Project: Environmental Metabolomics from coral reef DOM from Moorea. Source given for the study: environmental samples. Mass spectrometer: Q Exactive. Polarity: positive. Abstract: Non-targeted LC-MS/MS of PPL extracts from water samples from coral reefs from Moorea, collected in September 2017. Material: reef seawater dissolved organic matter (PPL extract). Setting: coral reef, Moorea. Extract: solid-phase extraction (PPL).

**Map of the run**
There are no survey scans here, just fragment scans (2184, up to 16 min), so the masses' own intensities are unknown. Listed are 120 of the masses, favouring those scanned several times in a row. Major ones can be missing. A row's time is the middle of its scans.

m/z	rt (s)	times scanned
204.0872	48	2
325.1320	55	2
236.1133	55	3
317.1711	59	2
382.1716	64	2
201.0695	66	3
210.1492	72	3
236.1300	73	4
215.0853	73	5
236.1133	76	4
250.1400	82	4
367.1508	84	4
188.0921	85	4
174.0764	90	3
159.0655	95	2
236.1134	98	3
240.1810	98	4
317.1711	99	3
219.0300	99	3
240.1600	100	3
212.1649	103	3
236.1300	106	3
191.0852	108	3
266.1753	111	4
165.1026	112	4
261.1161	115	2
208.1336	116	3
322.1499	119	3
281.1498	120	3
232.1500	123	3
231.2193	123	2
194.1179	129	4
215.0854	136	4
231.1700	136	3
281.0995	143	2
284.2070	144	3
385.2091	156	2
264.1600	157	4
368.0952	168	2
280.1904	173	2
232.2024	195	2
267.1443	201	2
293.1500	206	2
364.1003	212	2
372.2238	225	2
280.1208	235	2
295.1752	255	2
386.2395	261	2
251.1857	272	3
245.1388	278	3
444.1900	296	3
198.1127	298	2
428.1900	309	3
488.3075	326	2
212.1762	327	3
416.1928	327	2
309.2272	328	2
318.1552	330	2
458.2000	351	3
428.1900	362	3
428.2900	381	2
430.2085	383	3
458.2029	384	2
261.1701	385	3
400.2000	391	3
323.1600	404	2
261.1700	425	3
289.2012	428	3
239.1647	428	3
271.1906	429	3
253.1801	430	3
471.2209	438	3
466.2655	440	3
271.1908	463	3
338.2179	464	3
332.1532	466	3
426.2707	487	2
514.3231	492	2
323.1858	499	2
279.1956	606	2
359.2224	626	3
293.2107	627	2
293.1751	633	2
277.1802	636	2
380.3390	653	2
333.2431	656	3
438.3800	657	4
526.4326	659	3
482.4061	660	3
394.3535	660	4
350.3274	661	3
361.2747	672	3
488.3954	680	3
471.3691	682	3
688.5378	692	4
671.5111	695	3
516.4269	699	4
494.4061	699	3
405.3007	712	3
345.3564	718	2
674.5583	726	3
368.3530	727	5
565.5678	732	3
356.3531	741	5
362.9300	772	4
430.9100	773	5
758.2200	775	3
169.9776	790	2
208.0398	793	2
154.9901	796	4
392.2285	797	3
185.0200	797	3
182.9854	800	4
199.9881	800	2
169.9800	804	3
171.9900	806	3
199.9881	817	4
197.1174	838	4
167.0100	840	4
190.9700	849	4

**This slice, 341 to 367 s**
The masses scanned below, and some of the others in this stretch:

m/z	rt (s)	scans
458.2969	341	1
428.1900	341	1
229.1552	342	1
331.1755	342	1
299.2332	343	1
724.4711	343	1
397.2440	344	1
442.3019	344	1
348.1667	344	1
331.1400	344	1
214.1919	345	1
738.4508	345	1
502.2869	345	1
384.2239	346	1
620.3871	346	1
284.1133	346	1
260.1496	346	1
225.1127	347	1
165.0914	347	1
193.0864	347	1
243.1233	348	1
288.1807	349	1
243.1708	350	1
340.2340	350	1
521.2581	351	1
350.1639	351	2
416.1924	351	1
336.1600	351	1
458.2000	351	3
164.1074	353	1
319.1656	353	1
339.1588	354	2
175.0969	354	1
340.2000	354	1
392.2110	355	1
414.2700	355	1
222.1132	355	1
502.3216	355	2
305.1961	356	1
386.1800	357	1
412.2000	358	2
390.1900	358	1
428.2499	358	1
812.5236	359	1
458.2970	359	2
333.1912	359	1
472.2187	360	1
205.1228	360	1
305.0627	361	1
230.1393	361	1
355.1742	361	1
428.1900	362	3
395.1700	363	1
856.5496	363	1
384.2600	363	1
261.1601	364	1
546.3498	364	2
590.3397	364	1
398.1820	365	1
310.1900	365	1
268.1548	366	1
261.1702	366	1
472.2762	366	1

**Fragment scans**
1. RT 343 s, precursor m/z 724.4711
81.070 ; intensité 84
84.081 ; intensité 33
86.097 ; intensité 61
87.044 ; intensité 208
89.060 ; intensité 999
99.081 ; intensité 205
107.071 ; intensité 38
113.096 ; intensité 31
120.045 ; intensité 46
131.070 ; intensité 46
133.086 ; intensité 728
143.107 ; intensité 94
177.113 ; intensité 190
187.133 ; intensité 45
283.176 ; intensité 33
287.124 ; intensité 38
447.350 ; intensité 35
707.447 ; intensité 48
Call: Ion formula probably C32H70NO16+. Estimated probability 0.59.
Ranked candidates for C32H66O16 [M+NH4]+:
OCCOCCOCCOCCOCCOCCOCCOCCCCOCCOCCOCCOCCOCCOCCOCCO (in silico), p=0.11
CCOCCOCCOCCOCCOCCOCCOCCOCCOCCOCCOCCOCCOCCOCCOCCO, p=0.04
not listed, p=0.85
Peaks:
81.070 C6H9+
87.044 C4H7O2+
89.060 C4H9O2+
99.081 C6H11O+
131.070 C6H11O3+
133.086 C6H13O3+
143.107 C8H15O2+
177.113 C8H17O4+
187.133 C10H19O3+

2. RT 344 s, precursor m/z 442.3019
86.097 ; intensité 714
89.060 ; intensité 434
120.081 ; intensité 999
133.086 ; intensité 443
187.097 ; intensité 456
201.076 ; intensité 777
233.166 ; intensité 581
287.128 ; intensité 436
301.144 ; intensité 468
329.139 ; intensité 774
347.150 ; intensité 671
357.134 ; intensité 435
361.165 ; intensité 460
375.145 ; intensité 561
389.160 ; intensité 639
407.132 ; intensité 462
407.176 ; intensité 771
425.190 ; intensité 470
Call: Ion formula probably C20H44NO9+. Another ion of the same compound would help confirm this. Some main peaks are unassigned, so the spectrum may be mixed.

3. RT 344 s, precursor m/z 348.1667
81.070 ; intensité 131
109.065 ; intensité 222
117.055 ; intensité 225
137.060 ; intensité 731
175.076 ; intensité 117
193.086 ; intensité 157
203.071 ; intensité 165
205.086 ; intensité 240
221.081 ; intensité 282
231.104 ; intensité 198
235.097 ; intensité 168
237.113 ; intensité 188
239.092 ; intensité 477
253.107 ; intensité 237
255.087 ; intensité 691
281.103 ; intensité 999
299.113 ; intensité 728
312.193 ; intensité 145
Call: C15H26NO8+; most likely C15H22O8 as [M+NH4]+. No structure assigned. Estimated probability 0.96.
Peaks:
81.070 C6H9+
109.065 C7H9O+
117.055 C5H9O3+
137.060 C8H9O2+
175.076 C11H11O2+
203.071 C12H11O3+
205.086 C12H13O3+
221.081 C12H13O4+
235.097 C13H15O4+
237.113 C13H17O4+
239.092 C12H15O5+
253.107 C13H17O5+
255.087 C12H15O6+
281.103 C14H17O6+
299.113 C14H19O7+

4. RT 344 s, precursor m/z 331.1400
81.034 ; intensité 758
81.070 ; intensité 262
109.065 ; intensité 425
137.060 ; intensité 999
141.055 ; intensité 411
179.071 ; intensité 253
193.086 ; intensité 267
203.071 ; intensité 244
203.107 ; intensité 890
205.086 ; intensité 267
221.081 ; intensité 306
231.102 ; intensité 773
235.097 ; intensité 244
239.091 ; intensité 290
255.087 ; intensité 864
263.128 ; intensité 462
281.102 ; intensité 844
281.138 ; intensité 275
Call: Elutes with scan 3, and the two masses fit one molecule, C15H22O8, as [M+NH4]+ there and [M+H]+ here. The ion is then C15H23O8+.
Peaks:
81.034 C5H5O+
81.070 C6H9+
109.065 C7H9O+
137.060 C8H9O2+
141.055 C7H9O3+
179.071 C10H11O3+
193.086 C11H13O3+
203.071 C12H11O3+
203.107 C13H15O2+
205.086 C12H13O3+
221.081 C12H13O4+
231.102 C14H15O3+
235.097 C13H15O4+
239.091 C12H15O5+ (loss of C3H8O3)
255.087 C12H15O6+ (loss of C3H8O2)
281.102 C14H17O6+

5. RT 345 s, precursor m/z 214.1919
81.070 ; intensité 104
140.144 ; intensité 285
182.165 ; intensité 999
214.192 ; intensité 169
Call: C11H24N3O+; most likely C11H23N3O as [M+H]+. No structure assigned. This scan alone may not settle the call. Estimated probability 0.79.
Peaks:
81.070 C6H9+
140.144 C9H18N+ (loss of C2H6N2O)
182.165 C10H20N3+ (loss of CH4O)
214.192 precursor

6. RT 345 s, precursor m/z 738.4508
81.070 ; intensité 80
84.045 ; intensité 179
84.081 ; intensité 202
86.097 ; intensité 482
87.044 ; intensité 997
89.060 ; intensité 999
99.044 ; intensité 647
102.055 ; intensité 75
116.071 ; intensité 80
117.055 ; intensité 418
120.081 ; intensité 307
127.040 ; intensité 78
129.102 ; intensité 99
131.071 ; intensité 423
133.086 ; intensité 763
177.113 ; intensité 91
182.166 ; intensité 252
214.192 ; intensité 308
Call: Ion formula probably C32H68NO17+. This scan alone may not settle the call. Estimated probability 0.79.
Peaks:
81.070 C6H9+
87.044 C4H7O2+
89.060 C4H9O2+
99.044 C5H7O2+
117.055 C5H9O3+
127.040 C6H7O3+
131.071 C6H11O3+
133.086 C6H13O3+
177.113 C8H17O4+

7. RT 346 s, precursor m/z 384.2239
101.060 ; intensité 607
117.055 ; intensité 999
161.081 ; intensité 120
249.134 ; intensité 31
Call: C16H34NO9+; most likely C16H30O9 as [M+NH4]+. No structure assigned. Estimated probability 0.94.
Ranked candidates for C16H30O9 [M+NH4]+:
CCOC(=O)CCOCCOCCOCCOCCOCC(=O)OC, p=0.10
COC(=O)COCCOCCOCCOCCOCCOCC(C)=O (in silico), p=0.05
not listed, p=0.85
Peaks:
101.060 C5H9O2+
117.055 C5H9O3+
161.081 C7H13O4+

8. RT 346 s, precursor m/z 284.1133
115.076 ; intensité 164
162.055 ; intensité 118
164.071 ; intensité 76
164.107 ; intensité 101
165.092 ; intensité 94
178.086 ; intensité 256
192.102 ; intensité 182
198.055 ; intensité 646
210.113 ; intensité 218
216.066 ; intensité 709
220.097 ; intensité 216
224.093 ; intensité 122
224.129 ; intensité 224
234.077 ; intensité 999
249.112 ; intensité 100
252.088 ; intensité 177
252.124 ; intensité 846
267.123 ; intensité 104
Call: C13H18NO6+; most likely C13H17NO6 as [M+H]+. No structure assigned. Estimated probability 0.88.
Peaks:
115.076 C6H11O2+
162.055 C9H8NO2+
164.071 C9H10NO2+
164.107 C10H14NO+
165.092 C10H13O2+
178.086 C10H12NO2+
192.102 C11H14NO2+ (loss of C2H4O4)
198.055 C12H8NO2+
210.113 C11H16NO3+ (loss of C2H2O3)
216.066 C12H10NO3+
220.097 C12H14NO3+ (loss of CH2O2 + H2O)
224.093 C11H14NO4+ (loss of C2H4O2)
234.077 C12H12NO4+
252.088 C12H14NO5+ (loss of CH4O)

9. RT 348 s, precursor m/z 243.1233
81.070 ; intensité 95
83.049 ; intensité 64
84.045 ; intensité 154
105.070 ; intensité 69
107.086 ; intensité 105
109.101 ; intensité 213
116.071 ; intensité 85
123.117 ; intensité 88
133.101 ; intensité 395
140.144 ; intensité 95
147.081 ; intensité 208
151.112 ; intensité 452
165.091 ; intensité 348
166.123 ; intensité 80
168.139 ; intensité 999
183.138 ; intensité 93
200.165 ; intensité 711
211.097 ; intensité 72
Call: Ion formula C12H19O5+; adduct and structure open. Another ion of the same compound would help confirm this.

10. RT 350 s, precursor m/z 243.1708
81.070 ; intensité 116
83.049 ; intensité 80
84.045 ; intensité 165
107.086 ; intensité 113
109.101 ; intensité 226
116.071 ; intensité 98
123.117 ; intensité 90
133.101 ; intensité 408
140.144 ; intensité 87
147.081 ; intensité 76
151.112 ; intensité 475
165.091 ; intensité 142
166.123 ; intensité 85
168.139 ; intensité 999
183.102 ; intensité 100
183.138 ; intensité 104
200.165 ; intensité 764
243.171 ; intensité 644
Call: Ion formula probably C12H23N2O3+. Estimated probability 0.72.
Peaks:
81.070 C6H9+
83.049 C5H7O+
84.045 C4H6NO+
107.086 C8H11+
109.101 C8H13+
116.071 C5H10NO2+
123.117 C9H15+
133.101 C10H13+
140.144 C9H18N+
147.081 C10H11O+
151.112 C10H15O+ (loss of C2H8N2O2)
165.091 C10H13O2+
166.123 C10H16NO+ (loss of C2H7NO2)
168.139 C10H18NO+ (loss of C2H5NO2)
183.102 C10H15O3+ (loss of C2H8N2)
183.138 C11H19O2+ (loss of CH4N2O)
200.165 C11H22NO2+ (loss of HNCO)
243.171 precursor

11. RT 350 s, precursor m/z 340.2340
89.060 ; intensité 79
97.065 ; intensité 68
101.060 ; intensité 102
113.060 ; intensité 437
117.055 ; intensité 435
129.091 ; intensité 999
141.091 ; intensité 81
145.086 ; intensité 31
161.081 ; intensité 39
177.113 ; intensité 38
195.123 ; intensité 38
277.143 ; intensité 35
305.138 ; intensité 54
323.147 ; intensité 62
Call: C15H34NO7+; most likely C15H30O7 as [M+NH4]+. No structure assigned. This scan alone may not settle the call. Estimated probability 0.79.
Peaks:
89.060 C4H9O2+
97.065 C6H9O+
101.060 C5H9O2+
113.060 C6H9O2+
117.055 C5H9O3+
129.091 C7H13O2+
141.091 C8H13O2+

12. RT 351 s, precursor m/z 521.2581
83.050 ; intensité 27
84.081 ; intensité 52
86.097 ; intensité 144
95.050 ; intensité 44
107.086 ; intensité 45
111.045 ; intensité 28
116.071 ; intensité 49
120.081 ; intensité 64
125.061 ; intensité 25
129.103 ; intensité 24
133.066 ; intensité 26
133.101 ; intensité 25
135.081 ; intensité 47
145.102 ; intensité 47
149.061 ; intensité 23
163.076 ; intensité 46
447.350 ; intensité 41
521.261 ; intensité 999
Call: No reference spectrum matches. No confident formula. Fragments with one fitting formula: 145.102 C11H13+, 135.081 C9H11O+, 133.101 C10H13+, 129.103 C6H13N2O+, 125.061 C7H9O2+, 120.081 C8H10N+, 116.071 C5H10NO2+, 111.045 C6H7O2+, 107.086 C8H11+, 95.050 C6H7O+, 86.097 C5H12N+, 84.081 C5H10N+, 83.050 C5H7O+. Often a marker: 120.081 (phenylalanine immonium), 86.097 (leucine or isoleucine immonium), 84.081 (lysine or pipecolate immonium); isomers are possible.

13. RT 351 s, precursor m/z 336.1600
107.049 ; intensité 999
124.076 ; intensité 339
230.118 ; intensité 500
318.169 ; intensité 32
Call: Ion formula C21H22NO3+; adduct and structure open. Estimated probability 1.00.
Peaks:
107.049 C7H7O+
124.076 C7H10NO+
230.118 C14H16NO2+

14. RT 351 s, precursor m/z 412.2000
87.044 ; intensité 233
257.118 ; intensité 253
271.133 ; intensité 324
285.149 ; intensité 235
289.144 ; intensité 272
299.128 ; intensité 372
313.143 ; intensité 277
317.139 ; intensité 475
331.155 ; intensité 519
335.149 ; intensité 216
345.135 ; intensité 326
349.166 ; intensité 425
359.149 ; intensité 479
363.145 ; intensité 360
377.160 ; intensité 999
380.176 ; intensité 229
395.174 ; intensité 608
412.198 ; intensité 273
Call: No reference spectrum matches. No confident formula. Neutral losses: NH3 to 395.174. Fragments with one fitting formula: 87.044 C4H7O2+.

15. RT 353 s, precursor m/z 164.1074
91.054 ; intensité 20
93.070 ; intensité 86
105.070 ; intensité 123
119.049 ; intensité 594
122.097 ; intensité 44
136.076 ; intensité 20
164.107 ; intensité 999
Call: Ion formula C10H14NO+; adduct and structure open. Estimated probability 1.00.
Peaks:
93.070 C7H9+ (loss of C3H5NO)
105.070 C8H9+ (loss of C2H5NO)
119.049 C8H7O+ (loss of C2H7N)
122.097 C8H12N+ (loss of C2H2O)
164.107 precursor

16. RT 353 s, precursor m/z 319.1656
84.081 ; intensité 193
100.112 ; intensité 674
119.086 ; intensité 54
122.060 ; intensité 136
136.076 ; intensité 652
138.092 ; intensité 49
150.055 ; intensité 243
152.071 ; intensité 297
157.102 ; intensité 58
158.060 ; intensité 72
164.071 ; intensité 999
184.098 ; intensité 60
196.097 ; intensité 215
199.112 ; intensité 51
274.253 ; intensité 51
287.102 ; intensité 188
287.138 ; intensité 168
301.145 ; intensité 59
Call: C17H23N2O4+; most likely C17H22N2O4 as [M+H]+. No structure assigned. Estimated probability 0.87.
Peaks:
84.081 C5H10N+
100.112 C6H14N+
119.086 C9H11+
122.060 C7H8NO+
136.076 C8H10NO+
138.092 C8H12NO+
150.055 C8H8NO2+
152.071 C8H10NO2+
157.102 C12H13+
158.060 C10H8NO+
164.071 C9H10NO2+
184.098 C9H14NO3+
196.097 C10H14NO3+
199.112 C14H15O+

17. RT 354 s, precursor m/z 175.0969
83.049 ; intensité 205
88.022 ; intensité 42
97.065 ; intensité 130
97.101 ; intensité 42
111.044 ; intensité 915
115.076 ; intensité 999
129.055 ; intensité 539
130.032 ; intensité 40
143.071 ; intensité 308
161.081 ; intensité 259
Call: [M+H]+ of C8H14O4, probably Dimethyl adipate, COC(=O)CCCCC(=O)OC. Estimated probability 0.75.
Ranked candidates for C8H14O4 [M+H]+:
Dimethyl adipate, COC(=O)CCCCC(=O)OC, p=0.75
not listed, p=0.25
Peaks:
83.049 C5H7O+ (loss of C3H8O3)
97.065 C6H9O+ (loss of C2H6O3)
97.101 C7H13+ (loss of CH2O4)
111.044 C6H7O2+
115.076 C6H11O2+ (loss of C2H4O2)
129.055 C6H9O3+ (loss of C2H6O)
143.071 C7H11O3+ (loss of CH4O)
161.081 C7H13O4+ (loss of CH2)

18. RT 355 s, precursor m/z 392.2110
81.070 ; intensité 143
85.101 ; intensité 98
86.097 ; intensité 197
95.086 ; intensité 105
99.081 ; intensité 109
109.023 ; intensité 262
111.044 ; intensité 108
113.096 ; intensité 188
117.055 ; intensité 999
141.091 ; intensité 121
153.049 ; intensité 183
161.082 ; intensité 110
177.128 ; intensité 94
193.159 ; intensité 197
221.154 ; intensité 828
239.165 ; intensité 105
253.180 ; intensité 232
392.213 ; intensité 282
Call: Ion formula probably C18H34NO6S+. Estimated probability 0.57.
Peaks:
81.070 C6H9+
85.101 C6H13+
86.097 C5H12N+
95.086 C7H11+
99.081 C6H11O+
111.044 C6H7O2+
113.096 C7H13O+
117.055 C5H9O3+
141.091 C8H13O2+
161.082 C7H13O4+
177.128 C12H17O+
193.159 C13H21O+
221.154 C14H21O2+
239.165 C14H23O3+
253.180 C15H25O3+
392.213 precursor

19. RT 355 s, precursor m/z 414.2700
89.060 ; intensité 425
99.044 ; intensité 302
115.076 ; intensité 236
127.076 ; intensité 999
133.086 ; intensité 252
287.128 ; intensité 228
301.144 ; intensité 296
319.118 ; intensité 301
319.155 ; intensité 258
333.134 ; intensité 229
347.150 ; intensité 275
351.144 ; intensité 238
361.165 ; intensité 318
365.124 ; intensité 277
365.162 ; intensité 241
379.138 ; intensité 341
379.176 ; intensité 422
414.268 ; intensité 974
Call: C18H40NO9+; most likely C18H36O9 as [M+NH4]+. No structure assigned. Some main peaks are unassigned, so the spectrum may be mixed.

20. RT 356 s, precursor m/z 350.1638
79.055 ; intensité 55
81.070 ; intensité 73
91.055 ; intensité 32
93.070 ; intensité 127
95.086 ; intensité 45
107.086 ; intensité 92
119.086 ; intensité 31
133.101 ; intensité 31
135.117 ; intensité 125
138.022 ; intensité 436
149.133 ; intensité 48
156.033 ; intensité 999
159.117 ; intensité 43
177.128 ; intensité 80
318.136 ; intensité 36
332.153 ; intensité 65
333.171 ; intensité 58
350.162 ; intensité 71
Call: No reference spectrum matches. Formula candidates: C15H28NO6S+ 0.56. Top candidate: [M+H]+ of C15H27NO6S. Assuming C15H28NO6S+: peaks explained: 332.153 C15H26NO5S+, 177.128 C12H17O+, 159.117 C12H15+, 156.033 C3H10NO4S+, 149.133 C11H17+, 138.022 C3H8NO3S+, 135.117 C10H15+, 107.086 C8H11+, 95.086 C7H11+, 93.070 C7H9+, 81.070 C6H9+, 79.055 C6H7+.

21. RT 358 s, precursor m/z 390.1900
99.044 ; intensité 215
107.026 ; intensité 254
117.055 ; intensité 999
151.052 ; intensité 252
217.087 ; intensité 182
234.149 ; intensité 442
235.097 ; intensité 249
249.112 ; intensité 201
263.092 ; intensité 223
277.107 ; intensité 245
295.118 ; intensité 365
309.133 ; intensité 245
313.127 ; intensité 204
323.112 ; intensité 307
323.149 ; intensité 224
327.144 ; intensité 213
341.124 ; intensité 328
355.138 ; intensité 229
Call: Ion formula probably C15H33ClNO8+. This scan alone may not settle the call. Estimated probability 0.89.
Peaks:
99.044 C5H7O2+
107.026 C4H8ClO+
117.055 C5H9O3+
151.052 C6H12ClO2+

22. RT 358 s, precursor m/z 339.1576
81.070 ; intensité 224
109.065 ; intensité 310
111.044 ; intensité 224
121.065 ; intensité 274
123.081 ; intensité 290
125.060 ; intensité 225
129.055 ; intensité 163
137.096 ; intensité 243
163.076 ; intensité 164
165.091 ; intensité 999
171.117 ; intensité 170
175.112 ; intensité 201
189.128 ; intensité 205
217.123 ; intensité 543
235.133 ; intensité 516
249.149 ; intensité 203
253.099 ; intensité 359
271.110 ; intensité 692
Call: Ion formula probably C19H24NaO4+. Another ion of the same compound would help confirm this. Estimated probability 0.64.
Peaks:
81.070 C6H9+
109.065 C7H9O+
111.044 C6H7O2+
121.065 C8H9O+
123.081 C8H11O+
125.060 C7H9O2+
129.055 C6H9O3+
137.096 C9H13O+
163.076 C10H11O2+
165.091 C10H13O2+
171.117 C13H15+
175.112 C12H15O+
189.128 C13H17O+
217.123 C14H17O2+
235.133 C14H19O3+
249.149 C15H21O3+ (loss of C4H3NaO)

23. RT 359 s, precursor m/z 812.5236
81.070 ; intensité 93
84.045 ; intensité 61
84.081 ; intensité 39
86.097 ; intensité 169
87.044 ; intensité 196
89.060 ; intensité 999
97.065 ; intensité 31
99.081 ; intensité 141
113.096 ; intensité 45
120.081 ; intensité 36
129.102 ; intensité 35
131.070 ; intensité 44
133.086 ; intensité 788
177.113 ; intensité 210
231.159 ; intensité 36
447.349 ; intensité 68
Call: C36H78NO18+; most likely C36H74O18 as [M+NH4]+. No structure assigned. Estimated probability 0.89. Class: Organooxygen compounds.
Peaks:
81.070 C6H9+
87.044 C4H7O2+
89.060 C4H9O2+
99.081 C6H11O+
113.096 C7H13O+
131.070 C6H11O3+
133.086 C6H13O3+
177.113 C8H17O4+

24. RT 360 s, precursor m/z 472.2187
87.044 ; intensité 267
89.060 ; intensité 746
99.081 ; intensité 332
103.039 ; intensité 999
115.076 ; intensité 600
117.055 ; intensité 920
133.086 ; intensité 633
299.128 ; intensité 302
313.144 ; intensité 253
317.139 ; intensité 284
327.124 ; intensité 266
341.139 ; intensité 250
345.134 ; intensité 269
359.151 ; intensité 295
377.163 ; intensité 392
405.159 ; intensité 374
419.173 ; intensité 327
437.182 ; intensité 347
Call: Ion formula probably C22H34NO10+. Estimated probability 0.59.
Peaks:
87.044 C4H7O2+
89.060 C4H9O2+
99.081 C6H11O+
103.039 C4H7O3+
115.076 C6H11O2+
117.055 C5H9O3+
133.086 C6H13O3+
313.144 C19H21O4+
327.124 C19H19O5+
341.139 C20H21O5+
345.134 C19H21O6+
359.151 C20H23O6+
437.182 C22H29O9+ (loss of H2O + NH3)

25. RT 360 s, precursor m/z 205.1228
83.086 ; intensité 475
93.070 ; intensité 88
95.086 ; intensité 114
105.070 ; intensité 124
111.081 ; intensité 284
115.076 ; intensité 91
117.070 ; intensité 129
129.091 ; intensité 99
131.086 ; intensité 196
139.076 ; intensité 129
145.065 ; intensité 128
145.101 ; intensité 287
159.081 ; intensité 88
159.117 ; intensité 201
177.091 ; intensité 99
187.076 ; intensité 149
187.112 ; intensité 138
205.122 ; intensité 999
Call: Ion formula C13H17O2+; adduct and structure open. This scan alone may not settle the call. Estimated probability 0.94.
Peaks:
83.086 C6H11+
93.070 C7H9+
95.086 C7H11+
105.070 C8H9+
111.081 C7H11O+ (loss of C6H6O)
115.076 C6H11O2+ (loss of C7H6)
117.070 C9H9+ (loss of C4H8O2)
129.091 C7H13O2+ (loss of C6H4)
131.086 C10H11+ (loss of C3H6O2)
139.076 C8H11O2+ (loss of C5H6)
145.065 C10H9O+ (loss of C3H8O)
145.101 C11H13+ (loss of C2H4O2)
159.081 C11H11O+ (loss of C2H6O)
159.117 C12H15+ (loss of CH2O2)
177.091 C11H13O2+ (loss of C2H4)
187.112 C13H15O+ (loss of H2O)
205.122 precursor

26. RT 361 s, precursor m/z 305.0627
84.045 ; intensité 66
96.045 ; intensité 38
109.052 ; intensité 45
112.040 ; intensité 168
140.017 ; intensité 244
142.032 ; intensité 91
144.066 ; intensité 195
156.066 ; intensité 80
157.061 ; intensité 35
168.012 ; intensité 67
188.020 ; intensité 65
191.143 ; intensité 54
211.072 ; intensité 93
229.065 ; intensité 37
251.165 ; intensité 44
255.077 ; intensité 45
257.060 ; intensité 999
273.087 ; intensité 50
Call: Ion formula C11H17N2O4S2+; adduct and structure open. Estimated probability 0.91.
Peaks:
84.045 C4H6NO+
112.040 C5H6NO2+
140.017 C6H6NOS+
142.032 C6H8NOS+
144.066 C6H10NO3+
156.066 C7H10NO3+
168.012 C7H6NO2S+
188.020 C7H10NOS2+
211.072 C9H11N2O4+ (loss of C2H6S2)
257.060 C10H13N2O4S+ (loss of CH4S)

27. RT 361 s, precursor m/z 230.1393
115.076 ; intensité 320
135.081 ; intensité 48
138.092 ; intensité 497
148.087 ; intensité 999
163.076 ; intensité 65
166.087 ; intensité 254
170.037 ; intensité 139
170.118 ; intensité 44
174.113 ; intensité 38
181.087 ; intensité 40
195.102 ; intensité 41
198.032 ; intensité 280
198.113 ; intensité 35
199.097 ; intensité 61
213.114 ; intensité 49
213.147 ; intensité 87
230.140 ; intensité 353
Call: Ion formula C11H20NO4+; adduct and structure open.

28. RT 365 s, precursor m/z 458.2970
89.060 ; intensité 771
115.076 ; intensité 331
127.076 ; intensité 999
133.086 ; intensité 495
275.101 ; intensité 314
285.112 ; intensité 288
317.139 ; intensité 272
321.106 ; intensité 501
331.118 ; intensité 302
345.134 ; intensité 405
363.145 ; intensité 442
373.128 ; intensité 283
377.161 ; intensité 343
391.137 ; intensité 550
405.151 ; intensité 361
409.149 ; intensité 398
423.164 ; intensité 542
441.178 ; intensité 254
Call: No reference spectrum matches. No confident formula. Fragments with one fitting formula: 133.086 C6H13O3+, 127.076 C7H11O2+, 115.076 C6H11O2+, 89.060 C4H9O2+. Often a marker: 133.086 (polyethylene glycol unit), 89.060 (polyethylene glycol unit); isomers are possible.

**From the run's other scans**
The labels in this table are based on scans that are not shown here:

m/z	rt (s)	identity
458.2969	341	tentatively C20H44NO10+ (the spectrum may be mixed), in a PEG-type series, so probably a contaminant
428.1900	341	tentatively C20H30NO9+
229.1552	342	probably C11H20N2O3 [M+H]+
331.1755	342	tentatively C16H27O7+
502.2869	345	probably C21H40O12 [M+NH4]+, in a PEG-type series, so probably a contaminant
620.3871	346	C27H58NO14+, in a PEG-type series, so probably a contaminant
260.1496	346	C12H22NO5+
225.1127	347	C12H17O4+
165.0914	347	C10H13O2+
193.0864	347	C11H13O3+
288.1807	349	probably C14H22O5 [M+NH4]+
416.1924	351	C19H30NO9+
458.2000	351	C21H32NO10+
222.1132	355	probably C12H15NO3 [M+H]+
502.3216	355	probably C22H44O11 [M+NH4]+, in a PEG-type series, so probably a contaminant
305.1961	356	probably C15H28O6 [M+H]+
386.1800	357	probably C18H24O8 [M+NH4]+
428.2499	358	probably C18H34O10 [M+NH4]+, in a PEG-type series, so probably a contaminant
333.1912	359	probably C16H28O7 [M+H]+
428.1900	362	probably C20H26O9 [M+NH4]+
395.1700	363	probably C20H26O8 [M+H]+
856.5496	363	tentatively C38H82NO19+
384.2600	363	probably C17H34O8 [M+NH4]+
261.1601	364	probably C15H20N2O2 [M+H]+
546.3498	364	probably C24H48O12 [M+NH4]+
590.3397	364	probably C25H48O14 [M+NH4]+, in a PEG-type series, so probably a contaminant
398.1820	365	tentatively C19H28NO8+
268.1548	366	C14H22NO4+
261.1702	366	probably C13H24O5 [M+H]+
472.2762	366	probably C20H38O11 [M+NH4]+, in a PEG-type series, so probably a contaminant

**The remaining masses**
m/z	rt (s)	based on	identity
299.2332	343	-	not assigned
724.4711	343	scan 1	tentatively C32H70NO16+
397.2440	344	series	likely a PEG-type polymer or detergent, in a series 44.026 Da apart in neutral mass
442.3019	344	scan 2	tentatively C20H44NO9+ (the spectrum may be mixed)
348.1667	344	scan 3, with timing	probably [M+NH4]+ of the molecule that gives 331.1400 (C15H22O8)
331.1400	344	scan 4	probably C15H22O8 [M+H]+
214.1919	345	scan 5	probably C11H23N3O [M+H]+
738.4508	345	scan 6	tentatively C32H68NO17+
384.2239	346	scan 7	probably C16H30O9 [M+NH4]+, in a PEG-type series, so probably a contaminant
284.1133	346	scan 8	probably C13H17NO6 [M+H]+
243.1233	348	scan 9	probably C12H19O5+
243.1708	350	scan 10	tentatively C12H23N2O3+
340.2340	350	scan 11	probably C15H30O7 [M+NH4]+
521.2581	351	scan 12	not assigned
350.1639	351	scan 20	not assigned
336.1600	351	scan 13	C21H22NO3+
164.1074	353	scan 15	C10H14NO+
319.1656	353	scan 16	probably C17H22N2O4 [M+H]+
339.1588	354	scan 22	tentatively C19H24NaO4+
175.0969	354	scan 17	likely Dimethyl adipate, C8H14O4 [M+H]+, usually a lab contaminant
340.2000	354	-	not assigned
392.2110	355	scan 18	tentatively C18H34NO6S+
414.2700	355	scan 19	probably C18H36O9 [M+NH4]+ (the spectrum may be mixed)
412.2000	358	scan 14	not assigned
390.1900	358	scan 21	tentatively C15H33ClNO8+
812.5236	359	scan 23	probably C36H74O18 [M+NH4]+
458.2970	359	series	likely a PEG-type polymer or detergent, in a series 44.026 Da apart in neutral mass
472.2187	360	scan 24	tentatively C22H34NO10+
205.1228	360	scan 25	probably C13H17O2+
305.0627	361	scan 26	C11H17N2O4S2+
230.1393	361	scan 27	probably C11H20NO4+
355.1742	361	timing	probably [M+Na]+ of the molecule that gives 333.1912 (C16H28O7)
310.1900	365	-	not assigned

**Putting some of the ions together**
- At 344 s, 2 masses probably come from one molecule, C15H22O8: 331.1400 [M+H]+ and 348.1667 [M+NH4]+.
- At 359 s, 2 masses probably come from one molecule, C16H28O7: 333.1912 [M+H]+ and 355.1742 [M+Na]+.